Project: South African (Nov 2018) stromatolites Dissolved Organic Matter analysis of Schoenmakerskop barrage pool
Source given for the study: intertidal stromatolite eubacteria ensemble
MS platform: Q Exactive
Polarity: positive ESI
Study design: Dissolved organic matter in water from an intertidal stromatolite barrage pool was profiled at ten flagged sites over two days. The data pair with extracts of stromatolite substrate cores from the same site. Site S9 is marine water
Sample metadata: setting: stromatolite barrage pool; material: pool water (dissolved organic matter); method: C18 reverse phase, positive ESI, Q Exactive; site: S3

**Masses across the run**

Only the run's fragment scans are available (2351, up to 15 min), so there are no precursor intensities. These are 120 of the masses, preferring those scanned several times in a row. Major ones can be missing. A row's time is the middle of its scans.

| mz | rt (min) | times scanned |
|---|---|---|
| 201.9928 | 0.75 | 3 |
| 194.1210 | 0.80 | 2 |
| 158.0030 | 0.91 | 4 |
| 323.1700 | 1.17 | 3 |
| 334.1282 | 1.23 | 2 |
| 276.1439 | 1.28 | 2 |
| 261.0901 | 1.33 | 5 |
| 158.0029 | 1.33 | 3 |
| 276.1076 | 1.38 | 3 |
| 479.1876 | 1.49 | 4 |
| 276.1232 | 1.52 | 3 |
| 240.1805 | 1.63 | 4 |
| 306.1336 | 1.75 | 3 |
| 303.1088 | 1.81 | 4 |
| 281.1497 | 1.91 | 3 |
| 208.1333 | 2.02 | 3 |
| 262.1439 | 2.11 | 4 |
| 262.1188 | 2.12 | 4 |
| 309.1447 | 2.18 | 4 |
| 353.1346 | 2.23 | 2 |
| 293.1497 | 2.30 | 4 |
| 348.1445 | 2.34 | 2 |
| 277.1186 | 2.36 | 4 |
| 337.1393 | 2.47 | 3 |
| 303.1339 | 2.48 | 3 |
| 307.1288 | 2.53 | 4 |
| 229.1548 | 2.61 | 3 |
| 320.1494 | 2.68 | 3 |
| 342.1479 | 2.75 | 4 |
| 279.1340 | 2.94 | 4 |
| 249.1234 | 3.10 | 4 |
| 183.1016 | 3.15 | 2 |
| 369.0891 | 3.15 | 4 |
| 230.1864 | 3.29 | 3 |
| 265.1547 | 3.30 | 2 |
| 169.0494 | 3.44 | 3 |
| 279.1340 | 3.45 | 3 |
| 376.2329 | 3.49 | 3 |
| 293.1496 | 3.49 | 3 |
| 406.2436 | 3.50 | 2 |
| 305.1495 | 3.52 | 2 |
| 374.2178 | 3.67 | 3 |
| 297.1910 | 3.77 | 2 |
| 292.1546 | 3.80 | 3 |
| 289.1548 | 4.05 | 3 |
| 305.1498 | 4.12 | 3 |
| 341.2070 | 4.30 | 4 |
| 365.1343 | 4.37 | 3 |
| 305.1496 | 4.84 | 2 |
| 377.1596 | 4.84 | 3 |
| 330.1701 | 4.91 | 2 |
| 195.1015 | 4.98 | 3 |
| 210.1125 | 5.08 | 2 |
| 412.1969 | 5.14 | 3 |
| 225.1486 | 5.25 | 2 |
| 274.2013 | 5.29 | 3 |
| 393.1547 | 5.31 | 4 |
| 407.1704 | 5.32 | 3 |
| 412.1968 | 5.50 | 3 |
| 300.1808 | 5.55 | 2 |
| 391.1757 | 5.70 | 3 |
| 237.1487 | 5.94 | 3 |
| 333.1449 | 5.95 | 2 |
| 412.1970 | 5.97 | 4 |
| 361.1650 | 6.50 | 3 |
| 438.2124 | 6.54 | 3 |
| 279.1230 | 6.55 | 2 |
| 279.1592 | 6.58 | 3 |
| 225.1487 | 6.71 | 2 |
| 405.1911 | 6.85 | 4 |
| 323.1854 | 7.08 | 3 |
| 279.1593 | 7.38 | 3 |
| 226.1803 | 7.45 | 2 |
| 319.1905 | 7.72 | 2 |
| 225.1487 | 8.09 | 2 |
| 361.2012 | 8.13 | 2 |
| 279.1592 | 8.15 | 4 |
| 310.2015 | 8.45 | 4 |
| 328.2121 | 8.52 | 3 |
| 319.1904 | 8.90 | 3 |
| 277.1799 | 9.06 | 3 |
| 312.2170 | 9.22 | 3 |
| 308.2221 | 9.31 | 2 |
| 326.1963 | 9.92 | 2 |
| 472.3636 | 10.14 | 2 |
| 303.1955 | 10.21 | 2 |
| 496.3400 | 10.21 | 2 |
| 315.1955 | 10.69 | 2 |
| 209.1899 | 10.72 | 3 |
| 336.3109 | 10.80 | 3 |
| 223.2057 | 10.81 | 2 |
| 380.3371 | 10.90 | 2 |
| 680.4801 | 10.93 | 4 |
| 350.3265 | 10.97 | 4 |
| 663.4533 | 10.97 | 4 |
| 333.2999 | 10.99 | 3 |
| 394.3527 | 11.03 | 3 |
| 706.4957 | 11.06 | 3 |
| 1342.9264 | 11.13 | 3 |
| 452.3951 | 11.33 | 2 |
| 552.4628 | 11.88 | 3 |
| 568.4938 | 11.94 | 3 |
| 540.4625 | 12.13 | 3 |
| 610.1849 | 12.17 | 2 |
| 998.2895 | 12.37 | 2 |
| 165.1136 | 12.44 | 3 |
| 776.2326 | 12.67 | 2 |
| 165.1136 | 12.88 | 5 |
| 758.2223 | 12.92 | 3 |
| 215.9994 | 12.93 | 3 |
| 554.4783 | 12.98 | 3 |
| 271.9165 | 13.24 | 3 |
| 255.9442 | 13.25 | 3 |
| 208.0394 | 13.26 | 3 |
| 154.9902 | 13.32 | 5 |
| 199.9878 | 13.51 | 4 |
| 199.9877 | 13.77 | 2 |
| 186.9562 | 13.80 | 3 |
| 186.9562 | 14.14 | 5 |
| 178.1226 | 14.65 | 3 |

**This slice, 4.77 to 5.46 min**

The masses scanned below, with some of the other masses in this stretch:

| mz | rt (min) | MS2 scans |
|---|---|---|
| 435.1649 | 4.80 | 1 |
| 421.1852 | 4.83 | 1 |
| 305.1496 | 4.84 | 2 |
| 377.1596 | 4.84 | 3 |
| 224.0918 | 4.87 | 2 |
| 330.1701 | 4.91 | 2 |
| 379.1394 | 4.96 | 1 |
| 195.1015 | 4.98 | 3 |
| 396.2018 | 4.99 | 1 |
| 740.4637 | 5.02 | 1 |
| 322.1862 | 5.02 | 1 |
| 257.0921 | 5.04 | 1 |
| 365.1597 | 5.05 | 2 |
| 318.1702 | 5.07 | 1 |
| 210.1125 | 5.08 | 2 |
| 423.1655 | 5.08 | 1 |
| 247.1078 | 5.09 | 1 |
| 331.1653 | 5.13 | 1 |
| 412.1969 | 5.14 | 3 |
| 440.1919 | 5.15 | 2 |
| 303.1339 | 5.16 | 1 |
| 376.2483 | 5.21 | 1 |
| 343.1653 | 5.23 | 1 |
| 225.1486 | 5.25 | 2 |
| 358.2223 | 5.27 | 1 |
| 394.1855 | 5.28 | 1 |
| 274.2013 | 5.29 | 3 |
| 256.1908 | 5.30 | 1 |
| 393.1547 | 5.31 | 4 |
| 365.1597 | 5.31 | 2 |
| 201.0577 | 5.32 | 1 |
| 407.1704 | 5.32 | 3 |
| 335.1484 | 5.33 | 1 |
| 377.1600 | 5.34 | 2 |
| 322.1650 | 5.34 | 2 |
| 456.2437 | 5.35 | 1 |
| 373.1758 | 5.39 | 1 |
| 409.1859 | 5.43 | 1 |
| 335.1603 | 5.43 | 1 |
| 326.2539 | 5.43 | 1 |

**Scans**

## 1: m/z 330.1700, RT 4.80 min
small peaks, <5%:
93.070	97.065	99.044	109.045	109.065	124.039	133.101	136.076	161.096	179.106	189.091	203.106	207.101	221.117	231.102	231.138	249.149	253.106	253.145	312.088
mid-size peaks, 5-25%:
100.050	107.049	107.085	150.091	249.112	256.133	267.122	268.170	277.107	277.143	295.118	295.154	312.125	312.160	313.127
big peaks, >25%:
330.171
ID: Best ion formula, uncertain: C19H24NO4+.
Peak assignments: 93.070 = C7H9+ | 97.065 = C6H9O+ | 99.044 = C5H7O2+ | 107.049 = C7H7O+ | 107.085 = C8H11+ | 109.065 = C7H9O+ | 124.039 = C6H6NO2+ | 136.076 = C8H10NO+ (C11H14O3 lost) | 150.091 = C9H12NO+ (C10H12O3 lost) | 161.096 = C11H13O+ (C8H11NO3 lost) | 179.106 = C11H15O2+ (C8H9NO2 lost) | 189.091 = C12H13O2+ (C7H11NO2 lost) | 203.106 = C13H15O2+ (C6H9NO2 lost) | 207.101 = C12H15O3+ (C7H9NO lost) | 221.117 = C13H17O3+ (C6H7NO lost) | 231.102 = C14H15O3+ (C5H9NO lost) | 231.138 = C15H19O2+ (C4H5NO2 lost) | 249.112 = C14H17O4+ (C5H7N lost) | 249.149 = C15H21O3+ (C4H3NO lost) | 256.133 = C16H18NO2+ (C3H6O2 lost) | 268.170 = C18H22NO+ (CH2O3 lost) | 277.143 = C16H21O4+ (C3H3N lost) | 330.171 = precursor

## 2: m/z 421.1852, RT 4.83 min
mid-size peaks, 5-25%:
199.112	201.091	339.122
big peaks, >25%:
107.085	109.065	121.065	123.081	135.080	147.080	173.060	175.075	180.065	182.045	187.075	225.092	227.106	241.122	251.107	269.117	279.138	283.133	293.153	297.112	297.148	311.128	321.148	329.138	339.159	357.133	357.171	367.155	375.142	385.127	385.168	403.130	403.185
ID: Ion C22H29O8+, likely [M+H]+ of C22H28O8; structure open.
Peak assignments: 107.085 = C8H11+ | 109.065 = C7H9O+ | 121.065 = C8H9O+ | 135.080 = C9H11O+ | 147.080 = C10H11O+ | 173.060 = C11H9O2+ | 175.075 = C11H11O2+ | 187.075 = C12H11O2+ | 199.112 = C14H15O+ | 201.091 = C13H13O2+ | 227.106 = C15H15O2+ (C7H14O6 lost) | 241.122 = C16H17O2+ (C6H12O6 lost) | 269.117 = C17H17O3+ (C5H12O5 lost) | 279.138 = C19H19O2+ | 283.133 = C18H19O3+ (C4H10O5 lost) | 293.153 = C20H21O2+ | 297.148 = C19H21O3+ (C3H8O5 lost) | 311.128 = C19H19O4+ | 321.148 = C21H21O3+ | 329.138 = C19H21O5+ (C3H8O3 lost) | 339.122 = C20H19O5+ | 339.159 = C21H23O4+ | 357.133 = C20H21O6+ | 367.155 = C22H23O5+ (3 H2O lost)

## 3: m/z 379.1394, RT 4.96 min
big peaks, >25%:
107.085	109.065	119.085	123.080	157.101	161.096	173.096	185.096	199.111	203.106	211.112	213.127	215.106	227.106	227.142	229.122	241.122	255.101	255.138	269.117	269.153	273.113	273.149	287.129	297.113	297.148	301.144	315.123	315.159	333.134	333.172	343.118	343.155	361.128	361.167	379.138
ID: The ion is C19H23O8+.
Peak assignments: 107.085 = C8H11+ | 109.065 = C7H9O+ | 119.085 = C9H11+ | 157.101 = C12H13+ | 161.096 = C11H13O+ | 173.096 = C12H13O+ | 185.096 = C13H13O+ (C6H10O7 lost) | 199.111 = C14H15O+ (C5H8O7 lost) | 203.106 = C13H15O2+ (C6H8O6 lost) | 211.112 = C15H15O+ (C4H8O7 lost) | 213.127 = C15H17O+ (C4H6O7 lost) | 215.106 = C14H15O2+ (C5H8O6 lost) | 227.106 = C15H15O2+ (C4H8O6 lost) | 227.142 = C16H19O+ (C3H4O7 lost) | 229.122 = C15H17O2+ (C4H6O6 lost) | 241.122 = C16H17O2+ (C3H6O6 lost) | 255.101 = C16H15O3+ (C3H8O5 lost) | 255.138 = C17H19O2+ (C2H4O6 lost) | 269.117 = C17H17O3+ (C2H6O5 lost) | 273.149 = C17H21O3+ (C2H2O5 lost) | 287.129 = C17H19O4+ (C2H4O4 lost) | 297.113 = C18H17O4+ | 301.144 = C18H21O4+ (CH2O4 lost) | 315.123 = C18H19O5+ (CH2O2 + H2O lost) | 333.134 = C18H21O6+ (CH2O2 lost) | 343.118 = C19H19O6+ (2 H2O lost) | 361.128 = C19H21O7+ (H2O lost) | 379.138 = precursor

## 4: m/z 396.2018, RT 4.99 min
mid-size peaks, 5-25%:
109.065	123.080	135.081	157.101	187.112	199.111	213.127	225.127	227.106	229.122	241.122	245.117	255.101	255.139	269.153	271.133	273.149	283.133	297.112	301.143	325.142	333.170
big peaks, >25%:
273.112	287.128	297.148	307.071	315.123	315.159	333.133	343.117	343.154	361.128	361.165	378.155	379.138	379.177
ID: Ion C20H30NO7+, likely [M+NH4]+ of C20H26O7; structure open.
Peak assignments: 109.065 = C7H9O+ | 135.081 = C9H11O+ | 157.101 = C12H13+ | 187.112 = C13H15O+ | 199.111 = C14H15O+ (C6H15NO6 lost) | 213.127 = C15H17O+ (C5H13NO6 lost) | 229.122 = C15H17O2+ (C5H13NO5 lost) | 245.117 = C15H17O3+ (C5H13NO4 lost) | 269.153 = C18H21O2+ | 271.133 = C17H19O3+ | 273.149 = C17H21O3+ (C3H9NO4 lost) | 283.133 = C18H19O3+ | 287.128 = C17H19O4+ | 297.112 = C18H17O4+ | 297.148 = C19H21O3+ | 301.143 = C18H21O4+ | 315.123 = C18H19O5+ | 315.159 = C19H23O4+ | 325.142 = C20H21O4+ | 333.133 = C18H21O6+ | 333.170 = C19H25O5+ (CH5NO2 lost) | 343.154 = C20H23O5+ (2 H2O + NH3 lost) | 361.165 = C20H25O6+ (H2O + NH3 lost)

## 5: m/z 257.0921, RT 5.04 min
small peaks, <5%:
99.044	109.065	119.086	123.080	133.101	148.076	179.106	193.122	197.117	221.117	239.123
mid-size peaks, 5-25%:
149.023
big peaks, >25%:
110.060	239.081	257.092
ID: Ion C14H13N2O3+, likely [M+H]+ of C14H12N2O3; structure open.
Peak assignments: 110.060 = C6H8NO+ (C8H5NO2 lost) | 149.023 = C8H5O3+ (C6H8N2 lost) | 239.081 = C14H11N2O2+ (H2O lost) | 257.092 = precursor

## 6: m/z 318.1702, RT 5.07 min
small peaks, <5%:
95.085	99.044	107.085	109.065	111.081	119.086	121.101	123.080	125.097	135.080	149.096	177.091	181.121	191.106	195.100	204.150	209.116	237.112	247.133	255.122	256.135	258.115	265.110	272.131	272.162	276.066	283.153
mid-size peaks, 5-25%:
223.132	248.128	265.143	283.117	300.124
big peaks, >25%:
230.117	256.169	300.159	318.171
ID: The ion is C18H24NO4+.
Peak assignments: 95.085 = C7H11+ | 99.044 = C5H7O2+ | 107.085 = C8H11+ | 109.065 = C7H9O+ | 111.081 = C7H11O+ | 119.086 = C9H11+ (C9H13NO4 lost) | 125.097 = C8H13O+ (C10H11NO3 lost) | 135.080 = C9H11O+ (C9H13NO3 lost) | 149.096 = C10H13O+ (C8H11NO3 lost) | 177.091 = C11H13O2+ (C7H11NO2 lost) | 191.106 = C12H15O2+ (C6H9NO2 lost) | 209.116 = C12H17O3+ (C6H7NO lost) | 223.132 = C13H19O3+ (C5H5NO lost) | 230.117 = C14H16NO2+ (C4H8O2 lost) | 237.112 = C13H17O4+ (C5H7N lost) | 247.133 = C15H19O3+ (C3H5NO lost) | 248.128 = C14H18NO3+ (C4H6O lost) | 256.169 = C17H22NO+ (CH2O3 lost) | 265.143 = C15H21O4+ (C3H3N lost) | 300.159 = C18H22NO3+ (H2O lost) | 318.171 = precursor

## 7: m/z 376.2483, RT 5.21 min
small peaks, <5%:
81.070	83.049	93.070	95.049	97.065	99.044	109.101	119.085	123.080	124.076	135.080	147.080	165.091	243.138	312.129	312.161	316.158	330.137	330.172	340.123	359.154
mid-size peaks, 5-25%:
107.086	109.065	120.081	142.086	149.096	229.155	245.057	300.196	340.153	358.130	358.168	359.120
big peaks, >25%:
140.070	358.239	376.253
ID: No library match. Formula: undetermined. Fragments with one fitting formula: 149.096 C10H13O+, 142.086 C7H12NO2+, 140.070 C7H10NO2+, 135.080 C9H11O+, 124.076 C7H10NO+, 120.081 C8H10N+, 119.085 C9H11+, 109.101 C8H13+, 109.065 C7H9O+, 107.086 C8H11+, 99.044 C5H7O2+, 97.065 C6H9O+, 95.049 C6H7O+, 93.070 C7H9+, 83.049 C5H7O+, 81.070 C6H9+.

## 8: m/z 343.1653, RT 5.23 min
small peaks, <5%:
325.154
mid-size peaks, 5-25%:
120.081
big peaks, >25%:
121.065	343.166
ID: Ion C19H23N2O4+, likely [M+H]+ of C19H22N2O4; structure open.
Peak assignments: 120.081 = C8H10N+ | 121.065 = C8H9O+ | 325.154 = C19H21N2O3+ (H2O lost) | 343.166 = precursor

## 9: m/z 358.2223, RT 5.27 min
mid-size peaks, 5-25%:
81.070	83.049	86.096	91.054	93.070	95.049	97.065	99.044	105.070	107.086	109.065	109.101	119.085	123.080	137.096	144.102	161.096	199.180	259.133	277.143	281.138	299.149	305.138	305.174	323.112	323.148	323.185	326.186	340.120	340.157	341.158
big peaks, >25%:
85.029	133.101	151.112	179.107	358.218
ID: Fragments are those of a acylcarnitine. Mass fits CAR 11:2;O2, C18H31NO6, as [M+H]+.
Peak assignments: 81.070 = C6H9+ | 83.049 = C5H7O+ | 85.029 = C4H5O2+ | 86.096 = C5H12N+ | 91.054 = C7H7+ | 93.070 = C7H9+ | 95.049 = C6H7O+ | 97.065 = C6H9O+ | 99.044 = C5H7O2+ | 105.070 = C8H9+ | 107.086 = C8H11+ | 109.065 = C7H9O+ | 109.101 = C8H13+ | 119.085 = C9H11+ | 137.096 = C9H13O+ | 144.102 = C7H14NO2+ | 151.112 = C10H15O+ | 161.096 = C11H13O+ | 179.107 = C11H15O2+ (C7H17NO4 lost) | 259.133 = C16H19O3+ | 277.143 = C16H21O4+ | 281.138 = C15H21O5+ | 299.149 = C15H23O6+ (C3H9N lost) | 305.174 = C18H25O4+ (2 H2O + NH3 lost) | 323.185 = C18H27O5+ (H2O + NH3 lost) | 358.218 = precursor

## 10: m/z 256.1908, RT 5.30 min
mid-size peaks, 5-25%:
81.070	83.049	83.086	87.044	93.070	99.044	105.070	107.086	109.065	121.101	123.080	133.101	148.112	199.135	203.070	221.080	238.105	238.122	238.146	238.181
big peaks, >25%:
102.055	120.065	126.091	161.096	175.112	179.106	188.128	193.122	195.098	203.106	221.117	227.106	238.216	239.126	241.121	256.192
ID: Best ion formula, uncertain: C14H26NO3+.
Peak assignments: 81.070 = C6H9+ (C8H17NO3 lost) | 83.049 = C5H7O+ (C9H19NO2 lost) | 83.086 = C6H11+ (C8H15NO3 lost) | 87.044 = C4H7O2+ (C10H19NO lost) | 93.070 = C7H9+ (C7H17NO3 lost) | 99.044 = C5H7O2+ (C9H19NO lost) | 102.055 = C4H8NO2+ (C10H18O lost) | 105.070 = C8H9+ | 107.086 = C8H11+ (C6H15NO3 lost) | 109.065 = C7H9O+ (C7H17NO2 lost) | 120.065 = C4H10NO3+ (C10H16 lost) | 126.091 = C7H12NO+ (C7H14O2 lost) | 161.096 = C11H13O+ | 175.112 = C12H15O+ | 179.106 = C11H15O2+ | 188.128 = C9H18NO3+ (C5H8 lost) | 193.122 = C12H17O2+ | 256.192 = precursor

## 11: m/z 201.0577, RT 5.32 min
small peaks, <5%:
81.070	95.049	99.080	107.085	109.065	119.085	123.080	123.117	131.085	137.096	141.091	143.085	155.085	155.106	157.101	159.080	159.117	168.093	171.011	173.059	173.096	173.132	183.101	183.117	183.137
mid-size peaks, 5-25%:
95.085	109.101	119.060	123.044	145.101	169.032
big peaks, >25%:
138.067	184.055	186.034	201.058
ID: Ion C9H13O3S+, likely [M+H]+ of C9H12O3S; structure open.
Possible structures for C9H12O3S [M+H]+ (probability): 1,4-dimethoxy-2-methylsulfinylbenzene, COc1ccc(OC)c(S(C)=O)c1: 6% | 1,2-dimethoxy-4-methylsulfinylbenzene, COc1ccc(S(C)=O)cc1OC: 6% | other: 88%
Peak assignments: 81.070 = C6H9+ (C3H4O3S lost) | 95.085 = C7H11+ (C2H2O3S lost) | 99.080 = C6H11O+ (C3H2O2S lost) | 109.101 = C8H13+ (CO3S lost) | 119.085 = C9H11+ (H2O3S lost) | 123.044 = C7H7O2+ (C2H6OS lost) | 137.096 = C9H13O+ (O2S lost) | 138.067 = C8H10O2+• | 141.091 = C8H13O2+ (COS lost) | 169.032 = C8H9O2S+ (CH4O lost) | 171.011 = C7H7O3S+ (C2H6 lost) | 184.055 = C9H12O2S+• | 186.034 = C8H10O3S+• | 201.058 = precursor

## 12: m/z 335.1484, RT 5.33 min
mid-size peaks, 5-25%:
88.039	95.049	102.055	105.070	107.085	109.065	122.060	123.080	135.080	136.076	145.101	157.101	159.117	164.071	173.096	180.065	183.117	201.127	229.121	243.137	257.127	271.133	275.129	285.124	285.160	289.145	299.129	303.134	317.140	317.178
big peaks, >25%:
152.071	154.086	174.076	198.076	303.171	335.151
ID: Best ion formula, uncertain: C18H23O6+. Possibly formed in the source. Some main peaks are unassigned, so the spectrum may be mixed.

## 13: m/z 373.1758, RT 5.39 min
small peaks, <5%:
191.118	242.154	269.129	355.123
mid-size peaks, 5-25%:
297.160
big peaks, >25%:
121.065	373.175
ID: The ion is C20H25N2O5+.
Peak assignments: 121.065 = C8H9O+ | 297.160 = C18H21N2O2+ (C2H4O3 lost) | 373.175 = precursor

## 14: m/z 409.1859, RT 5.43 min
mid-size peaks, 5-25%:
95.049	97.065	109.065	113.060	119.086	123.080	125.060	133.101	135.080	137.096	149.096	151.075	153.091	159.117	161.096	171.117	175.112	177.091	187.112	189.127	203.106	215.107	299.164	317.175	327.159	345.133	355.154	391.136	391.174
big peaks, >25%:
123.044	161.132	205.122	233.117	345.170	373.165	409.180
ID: Ion C21H29O8+, likely [M+H]+ of C21H28O8; structure open.
Peak assignments: 95.049 = C6H7O+ | 97.065 = C6H9O+ | 109.065 = C7H9O+ | 113.060 = C6H9O2+ | 119.086 = C9H11+ | 123.044 = C7H7O2+ | 125.060 = C7H9O2+ | 135.080 = C9H11O+ | 137.096 = C9H13O+ | 149.096 = C10H13O+ | 151.075 = C9H11O2+ | 153.091 = C9H13O2+ | 159.117 = C12H15+ | 161.096 = C11H13O+ | 161.132 = C12H17+ | 171.117 = C13H15+ | 175.112 = C12H15O+ | 177.091 = C11H13O2+ | 187.112 = C13H15O+ | 189.127 = C13H17O+ | 203.106 = C13H15O2+ | 205.122 = C13H17O2+ | 215.107 = C14H15O2+ (C7H14O6 lost) | 233.117 = C14H17O3+ (C7H12O5 lost) | 299.164 = C19H23O3+ (C2H6O5 lost) | 317.175 = C19H25O4+ (C2H4O4 lost) | 327.159 = C20H23O4+ | 345.133 = C19H21O6+ | 345.170 = C20H25O5+ (CH2O2 + H2O lost) | 355.154 = C21H23O5+ (3 H2O lost) | 373.165 = C21H25O6+ (2 H2O lost) | 391.174 = C21H27O7+ (H2O lost)

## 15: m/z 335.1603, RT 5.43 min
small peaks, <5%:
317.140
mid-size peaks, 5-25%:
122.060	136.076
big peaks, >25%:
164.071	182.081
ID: The ion is C17H23N2O5+.
Possible structures for C17H22N2O5 [M+H]+ (probability): CC(=O)c1c(C)[nH]c(C(=O)N2CC3COCCC3(C(=O)O)C2)c1C: 34% | other: 66%
Peak assignments: 122.060 = C7H8NO+ | 136.076 = C8H10NO+ (C9H13NO4 lost) | 164.071 = C9H10NO2+ (C8H13NO3 lost) | 182.081 = C9H12NO3+ (C8H11NO2 lost)

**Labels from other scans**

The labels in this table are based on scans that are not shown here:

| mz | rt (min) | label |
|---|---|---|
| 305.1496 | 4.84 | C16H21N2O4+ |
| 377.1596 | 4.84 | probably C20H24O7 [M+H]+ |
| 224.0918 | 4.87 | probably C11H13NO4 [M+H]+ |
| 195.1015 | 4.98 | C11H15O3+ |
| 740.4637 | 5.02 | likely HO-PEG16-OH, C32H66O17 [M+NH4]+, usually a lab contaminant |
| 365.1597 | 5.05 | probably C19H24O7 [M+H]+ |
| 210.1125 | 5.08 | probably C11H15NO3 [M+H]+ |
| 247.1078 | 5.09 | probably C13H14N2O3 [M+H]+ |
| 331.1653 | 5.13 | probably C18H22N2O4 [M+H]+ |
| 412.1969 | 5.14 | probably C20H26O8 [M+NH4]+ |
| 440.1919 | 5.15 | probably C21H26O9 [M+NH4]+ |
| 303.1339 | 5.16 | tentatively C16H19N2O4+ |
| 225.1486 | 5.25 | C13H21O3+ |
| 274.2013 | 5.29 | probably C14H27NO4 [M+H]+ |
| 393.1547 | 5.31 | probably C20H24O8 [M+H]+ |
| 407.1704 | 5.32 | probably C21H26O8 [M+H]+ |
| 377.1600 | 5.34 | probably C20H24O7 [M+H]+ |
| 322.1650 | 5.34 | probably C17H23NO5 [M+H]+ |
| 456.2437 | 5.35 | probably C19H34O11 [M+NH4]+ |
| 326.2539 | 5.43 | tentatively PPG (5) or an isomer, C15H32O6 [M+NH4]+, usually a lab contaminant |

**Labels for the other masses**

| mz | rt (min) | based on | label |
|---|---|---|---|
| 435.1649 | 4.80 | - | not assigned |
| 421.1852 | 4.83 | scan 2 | probably C22H28O8 [M+H]+ |
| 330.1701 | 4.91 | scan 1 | tentatively C19H24NO4+ |
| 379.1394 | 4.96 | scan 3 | C19H23O8+ |
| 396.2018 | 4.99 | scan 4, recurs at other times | probably C20H26O7 [M+NH4]+ (perhaps background, or a peak's tail) |
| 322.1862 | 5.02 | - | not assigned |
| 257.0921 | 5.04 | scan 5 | probably C14H12N2O3 [M+H]+ |
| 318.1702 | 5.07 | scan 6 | C18H24NO4+ |
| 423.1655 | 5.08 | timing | probably [M+H]+ of the molecule that gives 440.1919 (C21H26O9) |
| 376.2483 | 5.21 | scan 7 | not assigned |
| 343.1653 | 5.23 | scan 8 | probably C19H22N2O4 [M+H]+ |
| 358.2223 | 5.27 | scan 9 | CAR 11:2;O2, C18H31NO6 [M+H]+ |
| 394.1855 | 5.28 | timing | probably [M+NH4]+ of the molecule that gives 377.1600 (C20H24O7) |
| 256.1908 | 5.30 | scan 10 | tentatively C14H26NO3+ |
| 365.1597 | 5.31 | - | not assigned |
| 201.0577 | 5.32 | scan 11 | probably C9H12O3S [M+H]+ |
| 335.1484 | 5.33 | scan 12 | tentatively C18H23O6+ (the spectrum may be mixed) |
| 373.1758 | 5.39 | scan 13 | C20H25N2O5+ |
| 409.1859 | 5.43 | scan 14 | probably C21H28O8 [M+H]+ |
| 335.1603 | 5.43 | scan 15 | C17H23N2O5+ |

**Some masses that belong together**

- At 5.15 min, 2 masses probably come from one molecule, C21H26O9: 440.1919 [M+NH4]+ and 423.1655 [M+H]+.
- At 5.34 min, 2 masses probably come from one molecule, C20H24O7: 377.1600 [M+H]+ and 394.1855 [M+NH4]+.